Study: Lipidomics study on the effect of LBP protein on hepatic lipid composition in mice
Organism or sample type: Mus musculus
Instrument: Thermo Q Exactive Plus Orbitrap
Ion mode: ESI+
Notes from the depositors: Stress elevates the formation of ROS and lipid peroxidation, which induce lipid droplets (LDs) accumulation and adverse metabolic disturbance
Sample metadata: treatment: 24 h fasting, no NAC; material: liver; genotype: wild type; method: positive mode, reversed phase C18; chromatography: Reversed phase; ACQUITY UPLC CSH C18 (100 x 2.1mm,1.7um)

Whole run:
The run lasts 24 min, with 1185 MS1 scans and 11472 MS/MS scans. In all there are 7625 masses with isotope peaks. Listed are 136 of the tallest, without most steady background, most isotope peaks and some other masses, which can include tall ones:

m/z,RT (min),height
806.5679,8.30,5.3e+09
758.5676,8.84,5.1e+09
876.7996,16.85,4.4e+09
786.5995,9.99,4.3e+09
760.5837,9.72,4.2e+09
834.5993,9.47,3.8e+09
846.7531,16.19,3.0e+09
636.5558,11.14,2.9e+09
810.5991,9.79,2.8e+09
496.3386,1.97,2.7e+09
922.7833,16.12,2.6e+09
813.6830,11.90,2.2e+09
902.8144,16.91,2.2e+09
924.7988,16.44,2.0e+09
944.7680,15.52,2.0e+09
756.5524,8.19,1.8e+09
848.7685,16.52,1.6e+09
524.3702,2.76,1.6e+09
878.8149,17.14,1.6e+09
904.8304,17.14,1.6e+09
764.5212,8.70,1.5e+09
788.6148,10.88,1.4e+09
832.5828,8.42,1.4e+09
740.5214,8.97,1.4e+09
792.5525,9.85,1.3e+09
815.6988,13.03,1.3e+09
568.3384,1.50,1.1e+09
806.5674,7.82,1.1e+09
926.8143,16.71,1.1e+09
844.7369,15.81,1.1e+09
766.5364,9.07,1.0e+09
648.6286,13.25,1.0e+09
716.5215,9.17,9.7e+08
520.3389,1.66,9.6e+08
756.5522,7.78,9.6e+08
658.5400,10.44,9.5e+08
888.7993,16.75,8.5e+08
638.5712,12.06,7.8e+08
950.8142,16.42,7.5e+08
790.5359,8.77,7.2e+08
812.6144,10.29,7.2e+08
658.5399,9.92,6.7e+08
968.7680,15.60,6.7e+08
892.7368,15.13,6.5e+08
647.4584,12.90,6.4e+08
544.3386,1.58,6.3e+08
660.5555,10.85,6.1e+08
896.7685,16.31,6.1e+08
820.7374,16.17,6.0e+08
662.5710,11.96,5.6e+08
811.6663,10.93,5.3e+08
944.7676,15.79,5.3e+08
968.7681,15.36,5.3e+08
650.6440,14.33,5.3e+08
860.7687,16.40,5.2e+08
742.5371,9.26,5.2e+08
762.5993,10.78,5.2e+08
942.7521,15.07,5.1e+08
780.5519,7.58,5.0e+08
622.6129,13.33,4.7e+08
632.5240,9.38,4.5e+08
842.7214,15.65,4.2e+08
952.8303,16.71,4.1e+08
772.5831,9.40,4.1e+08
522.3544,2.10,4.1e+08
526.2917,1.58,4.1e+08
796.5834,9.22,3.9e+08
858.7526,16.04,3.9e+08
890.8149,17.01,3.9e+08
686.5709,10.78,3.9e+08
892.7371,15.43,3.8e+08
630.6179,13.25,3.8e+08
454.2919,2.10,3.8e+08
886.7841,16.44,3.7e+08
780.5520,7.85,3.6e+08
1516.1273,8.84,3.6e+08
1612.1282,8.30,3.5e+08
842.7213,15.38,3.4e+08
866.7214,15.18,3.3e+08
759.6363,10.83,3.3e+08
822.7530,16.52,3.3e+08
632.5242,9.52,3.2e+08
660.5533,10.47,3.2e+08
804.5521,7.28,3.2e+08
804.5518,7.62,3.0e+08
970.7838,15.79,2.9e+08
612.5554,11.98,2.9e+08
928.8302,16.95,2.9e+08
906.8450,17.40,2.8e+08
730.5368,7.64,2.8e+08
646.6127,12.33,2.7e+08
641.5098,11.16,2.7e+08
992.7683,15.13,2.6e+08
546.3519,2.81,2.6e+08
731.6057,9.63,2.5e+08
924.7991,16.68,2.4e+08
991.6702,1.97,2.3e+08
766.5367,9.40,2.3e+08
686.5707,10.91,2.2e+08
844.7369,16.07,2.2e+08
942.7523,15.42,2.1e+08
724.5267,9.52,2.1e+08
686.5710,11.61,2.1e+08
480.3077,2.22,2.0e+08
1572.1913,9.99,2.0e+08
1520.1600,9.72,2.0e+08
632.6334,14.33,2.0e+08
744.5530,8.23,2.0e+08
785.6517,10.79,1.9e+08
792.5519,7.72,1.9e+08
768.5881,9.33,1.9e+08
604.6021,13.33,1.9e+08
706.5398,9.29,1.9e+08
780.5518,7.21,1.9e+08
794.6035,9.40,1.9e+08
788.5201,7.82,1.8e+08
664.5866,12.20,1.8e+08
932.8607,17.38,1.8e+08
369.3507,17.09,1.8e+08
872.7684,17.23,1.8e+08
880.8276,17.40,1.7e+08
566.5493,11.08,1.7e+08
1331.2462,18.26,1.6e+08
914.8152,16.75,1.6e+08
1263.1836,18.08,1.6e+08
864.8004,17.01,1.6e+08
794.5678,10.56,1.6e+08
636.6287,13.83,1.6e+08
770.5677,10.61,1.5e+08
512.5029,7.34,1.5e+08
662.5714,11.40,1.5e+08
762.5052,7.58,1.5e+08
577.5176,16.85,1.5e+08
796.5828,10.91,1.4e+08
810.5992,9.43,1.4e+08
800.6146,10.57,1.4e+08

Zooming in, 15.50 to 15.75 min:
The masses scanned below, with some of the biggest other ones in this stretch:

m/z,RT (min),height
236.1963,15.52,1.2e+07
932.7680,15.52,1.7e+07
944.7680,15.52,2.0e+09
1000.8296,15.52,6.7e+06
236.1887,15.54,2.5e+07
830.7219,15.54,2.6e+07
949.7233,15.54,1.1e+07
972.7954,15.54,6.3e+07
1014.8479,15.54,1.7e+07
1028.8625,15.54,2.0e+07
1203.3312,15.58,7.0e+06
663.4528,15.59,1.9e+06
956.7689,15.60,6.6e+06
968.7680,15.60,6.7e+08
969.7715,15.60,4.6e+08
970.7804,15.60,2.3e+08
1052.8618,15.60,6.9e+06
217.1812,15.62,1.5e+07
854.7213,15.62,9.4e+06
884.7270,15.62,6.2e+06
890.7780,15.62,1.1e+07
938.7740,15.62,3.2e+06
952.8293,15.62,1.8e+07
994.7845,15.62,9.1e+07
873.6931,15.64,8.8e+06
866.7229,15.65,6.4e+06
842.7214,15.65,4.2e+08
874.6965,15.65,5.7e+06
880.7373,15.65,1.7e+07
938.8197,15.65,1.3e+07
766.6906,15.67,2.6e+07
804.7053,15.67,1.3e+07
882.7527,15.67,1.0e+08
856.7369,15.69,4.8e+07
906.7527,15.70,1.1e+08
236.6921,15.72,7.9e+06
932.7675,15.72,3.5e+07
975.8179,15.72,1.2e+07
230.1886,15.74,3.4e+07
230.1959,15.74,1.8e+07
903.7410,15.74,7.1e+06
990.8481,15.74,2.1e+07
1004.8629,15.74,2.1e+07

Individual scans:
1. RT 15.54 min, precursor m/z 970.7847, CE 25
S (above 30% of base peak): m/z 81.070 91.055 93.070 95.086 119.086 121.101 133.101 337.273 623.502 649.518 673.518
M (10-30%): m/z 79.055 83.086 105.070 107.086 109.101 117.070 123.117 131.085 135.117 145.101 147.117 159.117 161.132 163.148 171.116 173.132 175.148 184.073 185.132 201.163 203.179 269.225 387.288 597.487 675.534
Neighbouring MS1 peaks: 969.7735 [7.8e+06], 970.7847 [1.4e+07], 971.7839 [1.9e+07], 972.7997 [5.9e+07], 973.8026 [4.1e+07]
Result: [M+NH4]+ of TG 60:11, C63H100O6 (rule-based lipid annotation). Only the total of carbons and double bonds is known.

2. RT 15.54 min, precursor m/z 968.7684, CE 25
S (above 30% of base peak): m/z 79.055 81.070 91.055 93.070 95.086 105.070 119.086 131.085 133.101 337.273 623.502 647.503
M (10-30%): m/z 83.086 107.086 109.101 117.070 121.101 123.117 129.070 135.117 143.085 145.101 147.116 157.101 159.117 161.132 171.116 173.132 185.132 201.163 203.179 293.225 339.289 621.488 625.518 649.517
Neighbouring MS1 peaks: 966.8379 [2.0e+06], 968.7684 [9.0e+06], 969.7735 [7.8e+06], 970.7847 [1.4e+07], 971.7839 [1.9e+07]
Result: [M+NH4]+ of TG 60:12, C63H98O6 (rule-based lipid annotation).

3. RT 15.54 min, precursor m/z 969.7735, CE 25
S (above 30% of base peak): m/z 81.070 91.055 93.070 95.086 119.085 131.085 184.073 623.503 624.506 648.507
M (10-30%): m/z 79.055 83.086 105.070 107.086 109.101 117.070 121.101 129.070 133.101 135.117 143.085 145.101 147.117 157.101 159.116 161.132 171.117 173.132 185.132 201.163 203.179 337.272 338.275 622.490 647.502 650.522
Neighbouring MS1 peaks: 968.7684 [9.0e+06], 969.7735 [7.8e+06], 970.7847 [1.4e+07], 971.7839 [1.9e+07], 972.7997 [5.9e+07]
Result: Fragments with one fitting formula: 119.085 C9H11+, 95.086 C7H11+, 93.070 C7H9+, 91.055 C7H7+, 81.070 C6H9+.

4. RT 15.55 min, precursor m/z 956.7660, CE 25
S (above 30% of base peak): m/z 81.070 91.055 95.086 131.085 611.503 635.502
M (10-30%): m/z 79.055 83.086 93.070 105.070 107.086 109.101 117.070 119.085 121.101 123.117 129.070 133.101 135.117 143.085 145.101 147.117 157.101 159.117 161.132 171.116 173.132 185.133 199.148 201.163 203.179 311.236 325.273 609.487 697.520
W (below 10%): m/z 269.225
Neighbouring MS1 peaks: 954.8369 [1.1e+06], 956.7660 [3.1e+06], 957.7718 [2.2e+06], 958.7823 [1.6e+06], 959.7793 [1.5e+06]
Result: Ion formula probably C62H102NO6+.

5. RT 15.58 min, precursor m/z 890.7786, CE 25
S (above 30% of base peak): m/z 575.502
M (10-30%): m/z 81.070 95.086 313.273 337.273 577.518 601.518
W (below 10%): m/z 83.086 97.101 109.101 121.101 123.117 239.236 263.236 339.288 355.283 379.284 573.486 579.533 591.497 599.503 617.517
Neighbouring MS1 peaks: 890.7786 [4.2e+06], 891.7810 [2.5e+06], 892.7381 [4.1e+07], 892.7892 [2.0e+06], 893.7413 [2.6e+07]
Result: Ion formula probably C55H104NO7+.

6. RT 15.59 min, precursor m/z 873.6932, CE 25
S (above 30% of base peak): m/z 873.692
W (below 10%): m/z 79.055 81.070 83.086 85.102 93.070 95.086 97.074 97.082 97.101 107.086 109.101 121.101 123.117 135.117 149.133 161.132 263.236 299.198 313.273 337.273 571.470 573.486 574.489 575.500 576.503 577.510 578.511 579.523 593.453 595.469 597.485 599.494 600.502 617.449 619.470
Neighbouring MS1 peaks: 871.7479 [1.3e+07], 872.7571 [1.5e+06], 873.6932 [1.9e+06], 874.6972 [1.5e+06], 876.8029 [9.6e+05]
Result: C55H94NaO6+; most likely C55H94O6 as [M+Na]+. No structure assigned. Likely class: Glycerolipids.

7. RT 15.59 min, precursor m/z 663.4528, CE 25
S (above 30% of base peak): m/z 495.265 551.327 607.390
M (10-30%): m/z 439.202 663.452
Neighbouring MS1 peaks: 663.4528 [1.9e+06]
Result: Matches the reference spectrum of Tris(2,4-di-tert-butylphenyl)phosphate. Formula C42H63O4P, ion [M+H]+, structure CC(C)(C)c1ccc(OP(=O)(Oc2ccc(C(C)(C)C)cc2C(C)(C)C)Oc2ccc(C(C)(C)C)cc2C(C)(C)C)c(C(C)(C)C)c1. Belongs to Organic phosphoric acids and derivatives.

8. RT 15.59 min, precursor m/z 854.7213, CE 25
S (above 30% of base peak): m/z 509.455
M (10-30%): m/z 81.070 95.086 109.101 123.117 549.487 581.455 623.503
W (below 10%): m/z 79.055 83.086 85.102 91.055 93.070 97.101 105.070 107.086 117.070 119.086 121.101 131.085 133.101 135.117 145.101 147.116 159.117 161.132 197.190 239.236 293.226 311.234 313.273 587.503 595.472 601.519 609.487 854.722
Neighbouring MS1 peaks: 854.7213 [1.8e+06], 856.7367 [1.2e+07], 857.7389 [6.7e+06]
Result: triacylglycerol; TG 51:6; C54H92O6; [M+NH4]+. Only the total of carbons and double bonds is known.

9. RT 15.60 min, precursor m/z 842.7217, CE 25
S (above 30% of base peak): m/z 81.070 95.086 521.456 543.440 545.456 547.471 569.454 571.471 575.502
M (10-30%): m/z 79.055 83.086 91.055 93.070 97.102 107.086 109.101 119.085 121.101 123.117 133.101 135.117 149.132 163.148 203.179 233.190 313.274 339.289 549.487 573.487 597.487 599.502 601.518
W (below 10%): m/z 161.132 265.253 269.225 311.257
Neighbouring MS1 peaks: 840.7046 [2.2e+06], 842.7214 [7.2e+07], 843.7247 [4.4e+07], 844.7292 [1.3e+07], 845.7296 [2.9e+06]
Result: triacylglycerol; TG 50:5; C53H92O6; [M+NH4]+.

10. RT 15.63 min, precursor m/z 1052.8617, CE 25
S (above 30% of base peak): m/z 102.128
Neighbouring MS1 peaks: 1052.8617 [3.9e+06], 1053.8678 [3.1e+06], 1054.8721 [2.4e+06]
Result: Ion formula probably C69H114NO6+.

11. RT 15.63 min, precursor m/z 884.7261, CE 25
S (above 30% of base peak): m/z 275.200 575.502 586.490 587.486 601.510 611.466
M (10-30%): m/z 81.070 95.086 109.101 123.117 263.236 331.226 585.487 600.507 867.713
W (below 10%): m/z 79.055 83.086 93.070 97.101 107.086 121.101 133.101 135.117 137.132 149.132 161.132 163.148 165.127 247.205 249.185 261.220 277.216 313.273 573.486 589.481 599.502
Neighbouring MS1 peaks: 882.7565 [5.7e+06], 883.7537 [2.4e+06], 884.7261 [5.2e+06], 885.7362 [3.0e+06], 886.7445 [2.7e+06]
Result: Fragments with one fitting formula: 123.117 C9H15+, 121.101 C9H13+, 109.101 C8H13+, 95.086 C7H11+, 81.070 C6H9+.

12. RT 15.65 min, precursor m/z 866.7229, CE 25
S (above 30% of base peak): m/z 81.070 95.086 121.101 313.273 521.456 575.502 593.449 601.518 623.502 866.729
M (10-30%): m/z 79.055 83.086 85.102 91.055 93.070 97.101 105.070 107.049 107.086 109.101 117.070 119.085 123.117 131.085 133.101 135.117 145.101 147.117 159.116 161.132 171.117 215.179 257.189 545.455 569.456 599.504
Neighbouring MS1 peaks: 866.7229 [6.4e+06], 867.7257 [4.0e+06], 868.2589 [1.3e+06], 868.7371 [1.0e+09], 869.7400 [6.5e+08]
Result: triacylglycerol; TG 52:7; C55H92O6; [M+NH4]+.

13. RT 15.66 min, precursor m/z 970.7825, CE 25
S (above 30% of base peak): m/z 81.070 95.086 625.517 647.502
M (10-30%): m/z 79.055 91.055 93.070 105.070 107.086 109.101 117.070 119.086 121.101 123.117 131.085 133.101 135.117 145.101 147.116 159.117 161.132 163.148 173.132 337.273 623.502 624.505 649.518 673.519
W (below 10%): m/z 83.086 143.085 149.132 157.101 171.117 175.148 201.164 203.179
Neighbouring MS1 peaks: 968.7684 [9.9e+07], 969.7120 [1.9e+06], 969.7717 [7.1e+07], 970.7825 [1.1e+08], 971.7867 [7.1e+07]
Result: triacylglycerol; TG 60:11; C63H100O6; [M+NH4]+. Sum composition; the individual chains are not resolved.

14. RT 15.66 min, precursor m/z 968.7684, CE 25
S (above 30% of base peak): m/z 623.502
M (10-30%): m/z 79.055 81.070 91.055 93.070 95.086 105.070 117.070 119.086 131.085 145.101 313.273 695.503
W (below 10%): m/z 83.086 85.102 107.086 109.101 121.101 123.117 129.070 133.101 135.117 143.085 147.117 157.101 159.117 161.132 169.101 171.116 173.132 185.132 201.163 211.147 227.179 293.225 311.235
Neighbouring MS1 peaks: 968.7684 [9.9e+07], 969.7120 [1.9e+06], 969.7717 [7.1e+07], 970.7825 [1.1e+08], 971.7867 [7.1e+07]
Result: [M+NH4]+ of TG 60:12, C63H98O6 (rule-based lipid annotation).

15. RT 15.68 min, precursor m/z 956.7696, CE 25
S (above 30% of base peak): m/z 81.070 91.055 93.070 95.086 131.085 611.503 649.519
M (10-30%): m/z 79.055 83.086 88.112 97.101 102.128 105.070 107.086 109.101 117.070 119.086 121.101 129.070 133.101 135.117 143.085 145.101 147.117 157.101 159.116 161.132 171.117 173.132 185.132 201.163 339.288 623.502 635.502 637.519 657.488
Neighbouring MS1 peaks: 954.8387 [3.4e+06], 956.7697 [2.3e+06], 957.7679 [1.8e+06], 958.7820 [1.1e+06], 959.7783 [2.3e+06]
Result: Composition C62H102NO6+; not identified further. Likely class: Glycerolipids.

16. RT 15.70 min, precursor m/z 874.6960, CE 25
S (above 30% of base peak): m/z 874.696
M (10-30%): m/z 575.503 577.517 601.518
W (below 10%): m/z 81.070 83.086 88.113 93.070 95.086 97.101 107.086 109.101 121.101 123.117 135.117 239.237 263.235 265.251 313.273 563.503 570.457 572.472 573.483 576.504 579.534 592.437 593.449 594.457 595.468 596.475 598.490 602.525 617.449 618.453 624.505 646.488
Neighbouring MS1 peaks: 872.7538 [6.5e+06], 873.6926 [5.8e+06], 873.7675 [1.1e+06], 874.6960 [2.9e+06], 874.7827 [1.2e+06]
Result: Ion formula probably C55H94NaO6+.

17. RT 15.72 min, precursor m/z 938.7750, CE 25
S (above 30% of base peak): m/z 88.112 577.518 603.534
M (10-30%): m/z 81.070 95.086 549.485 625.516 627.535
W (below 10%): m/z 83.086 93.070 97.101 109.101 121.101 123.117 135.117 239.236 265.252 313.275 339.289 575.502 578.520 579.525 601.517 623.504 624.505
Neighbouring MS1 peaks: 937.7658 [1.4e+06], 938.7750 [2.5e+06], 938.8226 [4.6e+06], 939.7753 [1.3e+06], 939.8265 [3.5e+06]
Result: Ion formula probably C59H104NO7+. This ion alone may not settle the call. The spectrum may be mixed.

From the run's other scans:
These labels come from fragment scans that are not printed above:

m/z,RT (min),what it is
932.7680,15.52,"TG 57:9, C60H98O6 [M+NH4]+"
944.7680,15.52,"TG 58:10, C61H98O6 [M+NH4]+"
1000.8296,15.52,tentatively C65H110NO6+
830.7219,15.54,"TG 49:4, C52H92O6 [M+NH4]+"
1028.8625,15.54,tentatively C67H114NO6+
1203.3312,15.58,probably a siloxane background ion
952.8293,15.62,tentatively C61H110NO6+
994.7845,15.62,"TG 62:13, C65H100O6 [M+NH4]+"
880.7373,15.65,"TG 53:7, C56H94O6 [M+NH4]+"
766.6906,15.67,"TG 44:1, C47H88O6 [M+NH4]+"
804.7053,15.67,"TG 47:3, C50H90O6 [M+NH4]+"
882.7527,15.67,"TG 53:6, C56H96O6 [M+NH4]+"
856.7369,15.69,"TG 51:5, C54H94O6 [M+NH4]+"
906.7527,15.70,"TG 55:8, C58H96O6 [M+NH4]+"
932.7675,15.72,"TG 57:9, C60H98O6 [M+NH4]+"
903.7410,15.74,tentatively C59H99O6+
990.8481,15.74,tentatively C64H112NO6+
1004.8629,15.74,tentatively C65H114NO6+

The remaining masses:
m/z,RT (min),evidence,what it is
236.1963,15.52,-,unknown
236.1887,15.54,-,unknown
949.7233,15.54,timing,probably [M+Na]+ of the molecule that gives 944.7680 (TG 58:10)
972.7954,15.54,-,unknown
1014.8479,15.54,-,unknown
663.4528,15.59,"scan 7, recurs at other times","putatively Tris(2,4-di-tert-butylphenyl)phosphate, C42H63O4P [M+H]+, usually a lab contaminant (perhaps background, or a peak's tail)"
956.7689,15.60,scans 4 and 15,tentatively C62H102NO6+
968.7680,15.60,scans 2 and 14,"TG 60:12, C63H98O6 [M+NH4]+"
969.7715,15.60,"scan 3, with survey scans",probably an isotope peak of 968.7680
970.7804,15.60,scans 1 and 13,"TG 60:11, C63H100O6 [M+NH4]+"
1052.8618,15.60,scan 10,tentatively C69H114NO6+
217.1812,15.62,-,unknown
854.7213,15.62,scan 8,"TG 51:6, C54H92O6 [M+NH4]+"
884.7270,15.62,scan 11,unknown
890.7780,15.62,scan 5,tentatively C55H104NO7+
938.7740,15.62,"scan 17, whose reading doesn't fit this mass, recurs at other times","unknown (perhaps background, or a peak's tail)"
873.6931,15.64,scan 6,probably C55H94O6 [M+Na]+
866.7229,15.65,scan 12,"TG 52:7, C55H92O6 [M+NH4]+"
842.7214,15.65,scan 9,"TG 50:5, C53H92O6 [M+NH4]+"
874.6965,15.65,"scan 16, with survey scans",probably an isotope peak of 873.6931
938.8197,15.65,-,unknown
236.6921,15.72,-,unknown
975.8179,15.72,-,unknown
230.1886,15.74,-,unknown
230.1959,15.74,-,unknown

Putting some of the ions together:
- At 15.52 min, 2 masses probably come from one molecule, TG 58:10 (C61H98O6): 944.7680 [M+NH4]+ and 949.7233 [M+Na]+.